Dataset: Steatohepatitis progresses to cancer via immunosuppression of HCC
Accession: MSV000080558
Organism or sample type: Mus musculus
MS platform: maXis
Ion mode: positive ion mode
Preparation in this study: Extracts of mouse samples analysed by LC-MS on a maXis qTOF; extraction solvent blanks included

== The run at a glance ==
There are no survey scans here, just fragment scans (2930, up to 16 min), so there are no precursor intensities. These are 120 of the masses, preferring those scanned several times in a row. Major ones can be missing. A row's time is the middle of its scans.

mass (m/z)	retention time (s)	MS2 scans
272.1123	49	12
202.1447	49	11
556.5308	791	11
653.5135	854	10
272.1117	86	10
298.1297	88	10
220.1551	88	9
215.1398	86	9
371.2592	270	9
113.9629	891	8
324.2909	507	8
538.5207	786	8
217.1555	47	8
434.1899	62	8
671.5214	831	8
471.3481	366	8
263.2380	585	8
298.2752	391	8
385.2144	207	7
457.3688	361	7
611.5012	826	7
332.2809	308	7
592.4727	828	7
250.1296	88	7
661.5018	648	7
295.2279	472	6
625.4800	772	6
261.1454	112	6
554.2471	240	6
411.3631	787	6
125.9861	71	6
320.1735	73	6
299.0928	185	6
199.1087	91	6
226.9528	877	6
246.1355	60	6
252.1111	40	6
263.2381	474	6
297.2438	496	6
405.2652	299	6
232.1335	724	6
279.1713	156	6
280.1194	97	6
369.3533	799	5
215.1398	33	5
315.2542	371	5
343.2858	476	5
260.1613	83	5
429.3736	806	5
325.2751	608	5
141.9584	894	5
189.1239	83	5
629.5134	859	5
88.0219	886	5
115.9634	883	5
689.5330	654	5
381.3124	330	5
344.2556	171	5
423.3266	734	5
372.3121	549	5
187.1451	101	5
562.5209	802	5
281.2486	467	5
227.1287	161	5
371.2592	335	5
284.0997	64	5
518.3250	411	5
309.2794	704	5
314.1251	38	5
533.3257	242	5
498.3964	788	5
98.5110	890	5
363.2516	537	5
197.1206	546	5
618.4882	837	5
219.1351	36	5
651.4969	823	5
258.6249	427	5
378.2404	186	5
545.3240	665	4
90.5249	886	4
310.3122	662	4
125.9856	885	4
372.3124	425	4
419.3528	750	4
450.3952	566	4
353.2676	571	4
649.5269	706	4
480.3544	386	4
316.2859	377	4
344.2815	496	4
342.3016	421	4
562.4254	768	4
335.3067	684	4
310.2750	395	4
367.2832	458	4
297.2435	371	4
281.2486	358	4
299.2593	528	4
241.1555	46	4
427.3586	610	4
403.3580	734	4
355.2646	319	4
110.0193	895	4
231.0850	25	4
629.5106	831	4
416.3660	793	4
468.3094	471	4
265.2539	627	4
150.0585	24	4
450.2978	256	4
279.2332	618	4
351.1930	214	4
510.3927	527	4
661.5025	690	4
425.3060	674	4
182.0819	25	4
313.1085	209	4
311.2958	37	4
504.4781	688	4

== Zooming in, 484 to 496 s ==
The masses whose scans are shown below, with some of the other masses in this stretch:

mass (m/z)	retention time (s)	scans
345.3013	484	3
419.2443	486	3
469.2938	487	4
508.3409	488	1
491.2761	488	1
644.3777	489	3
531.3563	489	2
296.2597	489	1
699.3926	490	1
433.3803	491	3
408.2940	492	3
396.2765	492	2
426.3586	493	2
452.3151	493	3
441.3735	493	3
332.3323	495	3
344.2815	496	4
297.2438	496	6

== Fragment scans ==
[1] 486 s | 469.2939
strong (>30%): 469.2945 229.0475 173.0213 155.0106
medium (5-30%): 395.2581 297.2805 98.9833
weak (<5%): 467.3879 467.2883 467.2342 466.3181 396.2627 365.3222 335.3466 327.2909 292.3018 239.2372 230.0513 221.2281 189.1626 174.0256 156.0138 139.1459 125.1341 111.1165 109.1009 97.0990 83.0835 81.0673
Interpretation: [M+H]+ of LPG O-16:1, C22H45O8P.
Peak assignments:
m/z 469.2945 precursor
m/z 229.0475 C6H14O7P+
m/z 173.0213 C3H10O6P+
m/z 155.0106 C3H8O5P+
m/z 98.9833 H4O4P+

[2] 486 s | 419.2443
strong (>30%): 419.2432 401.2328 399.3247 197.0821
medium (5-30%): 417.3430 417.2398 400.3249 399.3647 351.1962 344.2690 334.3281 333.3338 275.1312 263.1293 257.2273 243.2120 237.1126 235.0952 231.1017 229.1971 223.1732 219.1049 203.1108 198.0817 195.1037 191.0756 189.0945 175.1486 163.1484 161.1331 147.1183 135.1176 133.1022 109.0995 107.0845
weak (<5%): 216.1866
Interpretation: Best ion formula, uncertain: C24H35O6+.

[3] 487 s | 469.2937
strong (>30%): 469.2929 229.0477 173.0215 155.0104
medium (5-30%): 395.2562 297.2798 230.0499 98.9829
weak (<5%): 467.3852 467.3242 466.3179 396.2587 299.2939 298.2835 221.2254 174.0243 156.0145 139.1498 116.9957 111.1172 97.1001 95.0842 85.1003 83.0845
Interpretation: [M+H]+ of LPG O-16:1, C22H45O8P.
Peak assignments:
m/z 469.2929 precursor
m/z 395.2562 C19H40O6P+ (loss of C3H6O2)
m/z 297.2798 C19H37O2+ (loss of C3H9O6P)
m/z 229.0477 C6H14O7P+
m/z 173.0215 C3H10O6P+
m/z 155.0104 C3H8O5P+

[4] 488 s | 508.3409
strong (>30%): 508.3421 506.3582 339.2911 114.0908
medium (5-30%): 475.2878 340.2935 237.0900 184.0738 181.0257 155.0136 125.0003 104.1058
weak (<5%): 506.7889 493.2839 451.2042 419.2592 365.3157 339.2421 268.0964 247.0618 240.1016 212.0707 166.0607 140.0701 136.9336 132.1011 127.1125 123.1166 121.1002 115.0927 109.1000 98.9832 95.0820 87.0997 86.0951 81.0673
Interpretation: Ion C25H51NO7P+, likely [M+H]+ of C25H50NO7P; structure open. Likely class: Glycerophospholipids.
Peak assignments:
m/z 508.3421 precursor
m/z 184.0738 C5H15NO4P+
m/z 181.0257 C5H10O5P+
m/z 125.0003 C2H6O4P+
m/z 114.0908 C6H12NO+

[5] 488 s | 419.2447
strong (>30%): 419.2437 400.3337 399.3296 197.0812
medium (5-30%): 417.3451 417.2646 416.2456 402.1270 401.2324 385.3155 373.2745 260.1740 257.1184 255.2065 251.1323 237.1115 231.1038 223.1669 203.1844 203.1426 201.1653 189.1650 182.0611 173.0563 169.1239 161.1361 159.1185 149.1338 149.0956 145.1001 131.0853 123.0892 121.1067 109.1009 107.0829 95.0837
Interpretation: Best ion formula, uncertain: C24H35O6+. Some main peaks are unassigned, so the spectrum may be mixed.

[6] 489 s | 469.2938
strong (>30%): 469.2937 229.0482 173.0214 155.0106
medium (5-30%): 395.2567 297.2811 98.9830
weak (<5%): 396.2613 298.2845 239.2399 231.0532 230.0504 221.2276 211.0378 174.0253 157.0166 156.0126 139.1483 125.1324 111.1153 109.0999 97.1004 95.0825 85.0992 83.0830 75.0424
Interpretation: [M+H]+ of LPG O-16:1, C22H45O8P.
Peak assignments:
m/z 469.2937 precursor
m/z 395.2567 C19H40O6P+ (loss of C3H6O2)
m/z 173.0214 C3H10O6P+
m/z 155.0106 C3H8O5P+
m/z 97.1004 C7H13+

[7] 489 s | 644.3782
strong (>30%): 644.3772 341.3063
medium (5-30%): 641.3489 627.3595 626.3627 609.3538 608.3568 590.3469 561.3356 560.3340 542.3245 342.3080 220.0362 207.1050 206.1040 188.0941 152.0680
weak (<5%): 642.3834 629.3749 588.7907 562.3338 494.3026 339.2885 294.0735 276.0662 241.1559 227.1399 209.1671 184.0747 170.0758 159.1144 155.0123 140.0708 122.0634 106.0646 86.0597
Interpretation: Ion C29H59NO12P+, likely [M+H]+ of C29H58NO12P; structure open.
Structure candidates for C29H58NO12P [M+H]+, most likely first:
CCCCCCCCCCCCCCCCCC(=O)OCC(O)COP(=O)(O)OCCNCC1(O)OCC(O)C(O)C1O: 0.32
CCCCCCCCCCCCCCCCCC(=O)OC(CO)COP(=O)(O)OCCNCC1(O)OCC(O)C(O)C1O: 0.17
none of these: 0.51
Peak assignments:
m/z 644.3772 precursor
m/z 626.3627 C29H57NO11P+ (loss of H2O)
m/z 608.3568 C29H55NO10P+ (loss of 2 H2O)
m/z 590.3469 C29H53NO9P+ (loss of 3 H2O)
m/z 562.3338 C24H53NO11P+ (loss of C5H6O)
m/z 560.3340 C28H51NO8P+
m/z 542.3245 C28H49NO7P+
m/z 341.3063 C21H41O3+
m/z 339.2885 C21H39O3+
m/z 294.0735 C10H17NO7P+
m/z 220.0362 C7H11NO5P+
m/z 184.0747 C12H10NO+
m/z 140.0708 C7H10NO2+

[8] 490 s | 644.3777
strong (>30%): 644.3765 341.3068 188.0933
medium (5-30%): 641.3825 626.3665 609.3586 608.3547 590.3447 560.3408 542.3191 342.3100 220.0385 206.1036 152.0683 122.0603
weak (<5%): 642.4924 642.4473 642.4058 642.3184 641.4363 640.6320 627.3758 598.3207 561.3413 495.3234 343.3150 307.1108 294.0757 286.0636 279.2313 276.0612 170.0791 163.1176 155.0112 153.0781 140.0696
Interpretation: Ion C29H59NO12P+, likely [M+H]+ of C29H58NO12P; structure open.
Structure candidates for C29H58NO12P [M+H]+, most likely first:
CCCCCCCCCCCCCCCCCC(=O)OCC(O)COP(=O)(O)OCCNCC1(O)OCC(O)C(O)C1O: 0.32
CCCCCCCCCCCCCCCCCC(=O)OC(CO)COP(=O)(O)OCCNCC1(O)OCC(O)C(O)C1O: 0.17
none of these: 0.51
Peak assignments:
m/z 644.3765 precursor
m/z 626.3665 C29H57NO11P+ (loss of H2O)
m/z 608.3547 C29H55NO10P+ (loss of 2 H2O)
m/z 590.3447 C29H53NO9P+ (loss of 3 H2O)
m/z 341.3068 C24H39N+•
m/z 155.0112 C3H8O5P+
m/z 140.0696 C7H10NO2+
m/z 122.0603 C7H8NO+

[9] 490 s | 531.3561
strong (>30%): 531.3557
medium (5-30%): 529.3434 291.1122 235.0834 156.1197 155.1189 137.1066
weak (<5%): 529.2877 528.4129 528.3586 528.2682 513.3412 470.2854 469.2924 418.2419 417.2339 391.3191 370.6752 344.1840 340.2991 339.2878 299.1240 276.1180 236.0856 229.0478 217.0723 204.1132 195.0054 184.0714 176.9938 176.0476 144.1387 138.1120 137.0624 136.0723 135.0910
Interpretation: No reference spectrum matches. No confident formula. Small ions: 144.1387 C8H18NO+, 137.1066 C8H13N2+, 135.0910 C8H11N2+.

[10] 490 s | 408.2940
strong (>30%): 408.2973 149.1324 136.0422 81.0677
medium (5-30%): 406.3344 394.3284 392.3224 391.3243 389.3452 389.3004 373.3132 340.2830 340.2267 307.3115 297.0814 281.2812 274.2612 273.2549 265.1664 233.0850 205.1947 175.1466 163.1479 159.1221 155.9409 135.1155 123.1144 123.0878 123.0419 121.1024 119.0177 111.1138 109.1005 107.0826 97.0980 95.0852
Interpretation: Best ion formula, uncertain: C24H42NO2S+.

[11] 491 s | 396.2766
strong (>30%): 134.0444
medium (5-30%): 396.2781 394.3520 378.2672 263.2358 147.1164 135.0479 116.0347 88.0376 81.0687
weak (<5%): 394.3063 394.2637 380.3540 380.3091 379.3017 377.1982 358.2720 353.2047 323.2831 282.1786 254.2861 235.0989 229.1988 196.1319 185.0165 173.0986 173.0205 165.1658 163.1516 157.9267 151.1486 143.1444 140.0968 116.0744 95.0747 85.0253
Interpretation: Best ion formula, uncertain: C22H38NO5+. This scan alone may not settle the call.
Peak assignments:
m/z 396.2781 precursor
m/z 263.2358 C18H31O+ (loss of C4H7NO4)
m/z 147.1164 C11H15+
m/z 134.0444 C4H8NO4+
m/z 116.0347 C4H6NO3+

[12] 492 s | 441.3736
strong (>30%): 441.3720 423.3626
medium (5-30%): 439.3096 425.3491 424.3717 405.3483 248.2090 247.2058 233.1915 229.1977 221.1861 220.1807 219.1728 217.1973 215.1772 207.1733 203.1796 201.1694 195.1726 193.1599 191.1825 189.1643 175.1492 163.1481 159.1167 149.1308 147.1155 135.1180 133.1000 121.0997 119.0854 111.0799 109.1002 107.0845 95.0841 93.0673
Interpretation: The ion is C30H49O2+.

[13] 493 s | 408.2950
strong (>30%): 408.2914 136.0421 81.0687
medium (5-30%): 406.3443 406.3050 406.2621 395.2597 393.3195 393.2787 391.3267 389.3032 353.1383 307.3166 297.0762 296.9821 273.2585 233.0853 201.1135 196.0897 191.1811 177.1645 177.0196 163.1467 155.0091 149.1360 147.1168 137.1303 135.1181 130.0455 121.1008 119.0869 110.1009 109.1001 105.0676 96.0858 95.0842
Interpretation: Best ion formula, uncertain: C24H42NO2S+.

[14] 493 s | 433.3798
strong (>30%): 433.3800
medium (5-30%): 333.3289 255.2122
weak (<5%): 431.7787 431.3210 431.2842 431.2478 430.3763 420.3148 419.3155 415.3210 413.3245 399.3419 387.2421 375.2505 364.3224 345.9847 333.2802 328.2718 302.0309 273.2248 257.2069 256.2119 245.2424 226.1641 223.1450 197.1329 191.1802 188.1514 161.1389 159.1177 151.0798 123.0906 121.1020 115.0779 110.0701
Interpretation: Best ion formula, uncertain: C27H49N2O2+.

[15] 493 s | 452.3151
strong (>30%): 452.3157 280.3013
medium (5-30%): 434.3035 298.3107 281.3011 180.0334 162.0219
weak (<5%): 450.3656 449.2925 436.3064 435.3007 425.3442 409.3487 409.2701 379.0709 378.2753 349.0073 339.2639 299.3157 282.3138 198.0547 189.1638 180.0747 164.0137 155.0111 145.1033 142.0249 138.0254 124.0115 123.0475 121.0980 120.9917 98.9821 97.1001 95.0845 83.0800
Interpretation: Ion C22H47NO6P+, likely [M+H]+ of C22H46NO6P; structure open.
Peak assignments:
m/z 452.3157 precursor
m/z 434.3035 C22H45NO5P+ (loss of H2O)
m/z 409.2701 C20H42O6P+ (loss of C2H5N)
m/z 378.2753 C19H41NO4P+ (loss of C3H6O2)
m/z 298.3107 C19H40NO+ (loss of C3H7O5P)
m/z 282.3138 C19H40N+ (loss of C3H7O6P)
m/z 280.3013 C19H38N+ (loss of C3H9O6P)
m/z 155.0111 C3H8O5P+

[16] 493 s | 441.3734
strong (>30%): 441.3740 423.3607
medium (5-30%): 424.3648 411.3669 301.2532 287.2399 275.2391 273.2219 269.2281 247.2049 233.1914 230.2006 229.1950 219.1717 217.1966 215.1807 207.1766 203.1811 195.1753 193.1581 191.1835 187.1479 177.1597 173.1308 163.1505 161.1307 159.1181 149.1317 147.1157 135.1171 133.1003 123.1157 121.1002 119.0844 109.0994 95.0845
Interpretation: The ion is C30H49O2+.
Peak assignments:
m/z 441.3740 precursor
m/z 423.3607 C30H47O+ (loss of H2O)
m/z 301.2532 C21H33O+ (loss of C9H16O)
m/z 273.2219 C19H29O+ (loss of C11H20O)
m/z 247.2049 C17H27O+ (loss of C13H22O)
m/z 229.1950 C17H25+
m/z 195.1753 C13H23O+
m/z 193.1581 C13H21O+
m/z 187.1479 C14H19+
m/z 149.1317 C11H17+
m/z 135.1171 C10H15+
m/z 133.1003 C10H13+
m/z 121.1002 C9H13+
m/z 119.0844 C9H11+
m/z 95.0845 C7H11+

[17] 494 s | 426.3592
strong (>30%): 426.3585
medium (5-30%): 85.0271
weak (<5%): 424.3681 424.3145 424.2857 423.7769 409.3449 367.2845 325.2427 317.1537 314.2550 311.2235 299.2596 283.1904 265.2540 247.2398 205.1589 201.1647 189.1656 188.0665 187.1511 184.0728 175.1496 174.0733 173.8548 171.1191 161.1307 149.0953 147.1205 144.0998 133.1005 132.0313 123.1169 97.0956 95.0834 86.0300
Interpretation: The ion is C25H48NO4+.

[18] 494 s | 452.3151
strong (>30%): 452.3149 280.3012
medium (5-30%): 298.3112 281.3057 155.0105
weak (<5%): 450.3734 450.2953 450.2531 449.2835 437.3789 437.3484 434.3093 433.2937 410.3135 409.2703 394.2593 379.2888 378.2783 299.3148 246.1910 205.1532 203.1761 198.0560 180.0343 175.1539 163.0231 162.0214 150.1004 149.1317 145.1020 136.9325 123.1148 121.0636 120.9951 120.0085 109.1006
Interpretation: A weak lead: LPE O-17:1, C22H46NO6P, [M+H]+.
Peak assignments:
m/z 452.3149 precursor
m/z 409.2703 C20H42O6P+ (loss of C2H5N)
m/z 378.2783 C19H41NO4P+ (loss of C3H6O2)
m/z 298.3112 C19H40NO+ (loss of C3H7O5P)
m/z 280.3012 C19H38N+ (loss of C3H9O6P)
m/z 155.0105 C3H8O5P+

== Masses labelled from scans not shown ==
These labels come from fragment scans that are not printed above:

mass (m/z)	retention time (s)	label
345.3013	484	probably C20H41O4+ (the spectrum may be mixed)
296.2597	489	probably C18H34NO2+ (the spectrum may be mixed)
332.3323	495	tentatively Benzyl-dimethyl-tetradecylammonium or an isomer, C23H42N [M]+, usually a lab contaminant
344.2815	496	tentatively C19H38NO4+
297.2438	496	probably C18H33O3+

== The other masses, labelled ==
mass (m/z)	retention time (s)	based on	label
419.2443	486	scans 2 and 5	tentatively C24H35O6+
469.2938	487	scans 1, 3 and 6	LPG O-16:1, C22H45O8P [M+H]+
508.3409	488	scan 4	probably C25H50NO7P [M+H]+
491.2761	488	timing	probably [M+Na]+ of the molecule that gives 469.2938 (LPG O-16:1)
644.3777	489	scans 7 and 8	probably C29H58NO12P [M+H]+
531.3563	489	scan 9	unknown
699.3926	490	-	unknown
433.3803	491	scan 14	tentatively C27H49N2O2+
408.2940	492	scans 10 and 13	tentatively C24H42NO2S+
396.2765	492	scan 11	tentatively C22H38NO5+
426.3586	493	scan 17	probably C25H48NO4+
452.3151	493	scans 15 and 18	tentatively LPE O-17:1, C22H46NO6P [M+H]+
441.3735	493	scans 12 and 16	probably C30H49O2+

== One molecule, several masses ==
- At 487 s, 2 masses probably come from one molecule, LPG O-16:1 (C22H45O8P): 469.2938 [M+H]+ and 491.2761 [M+Na]+.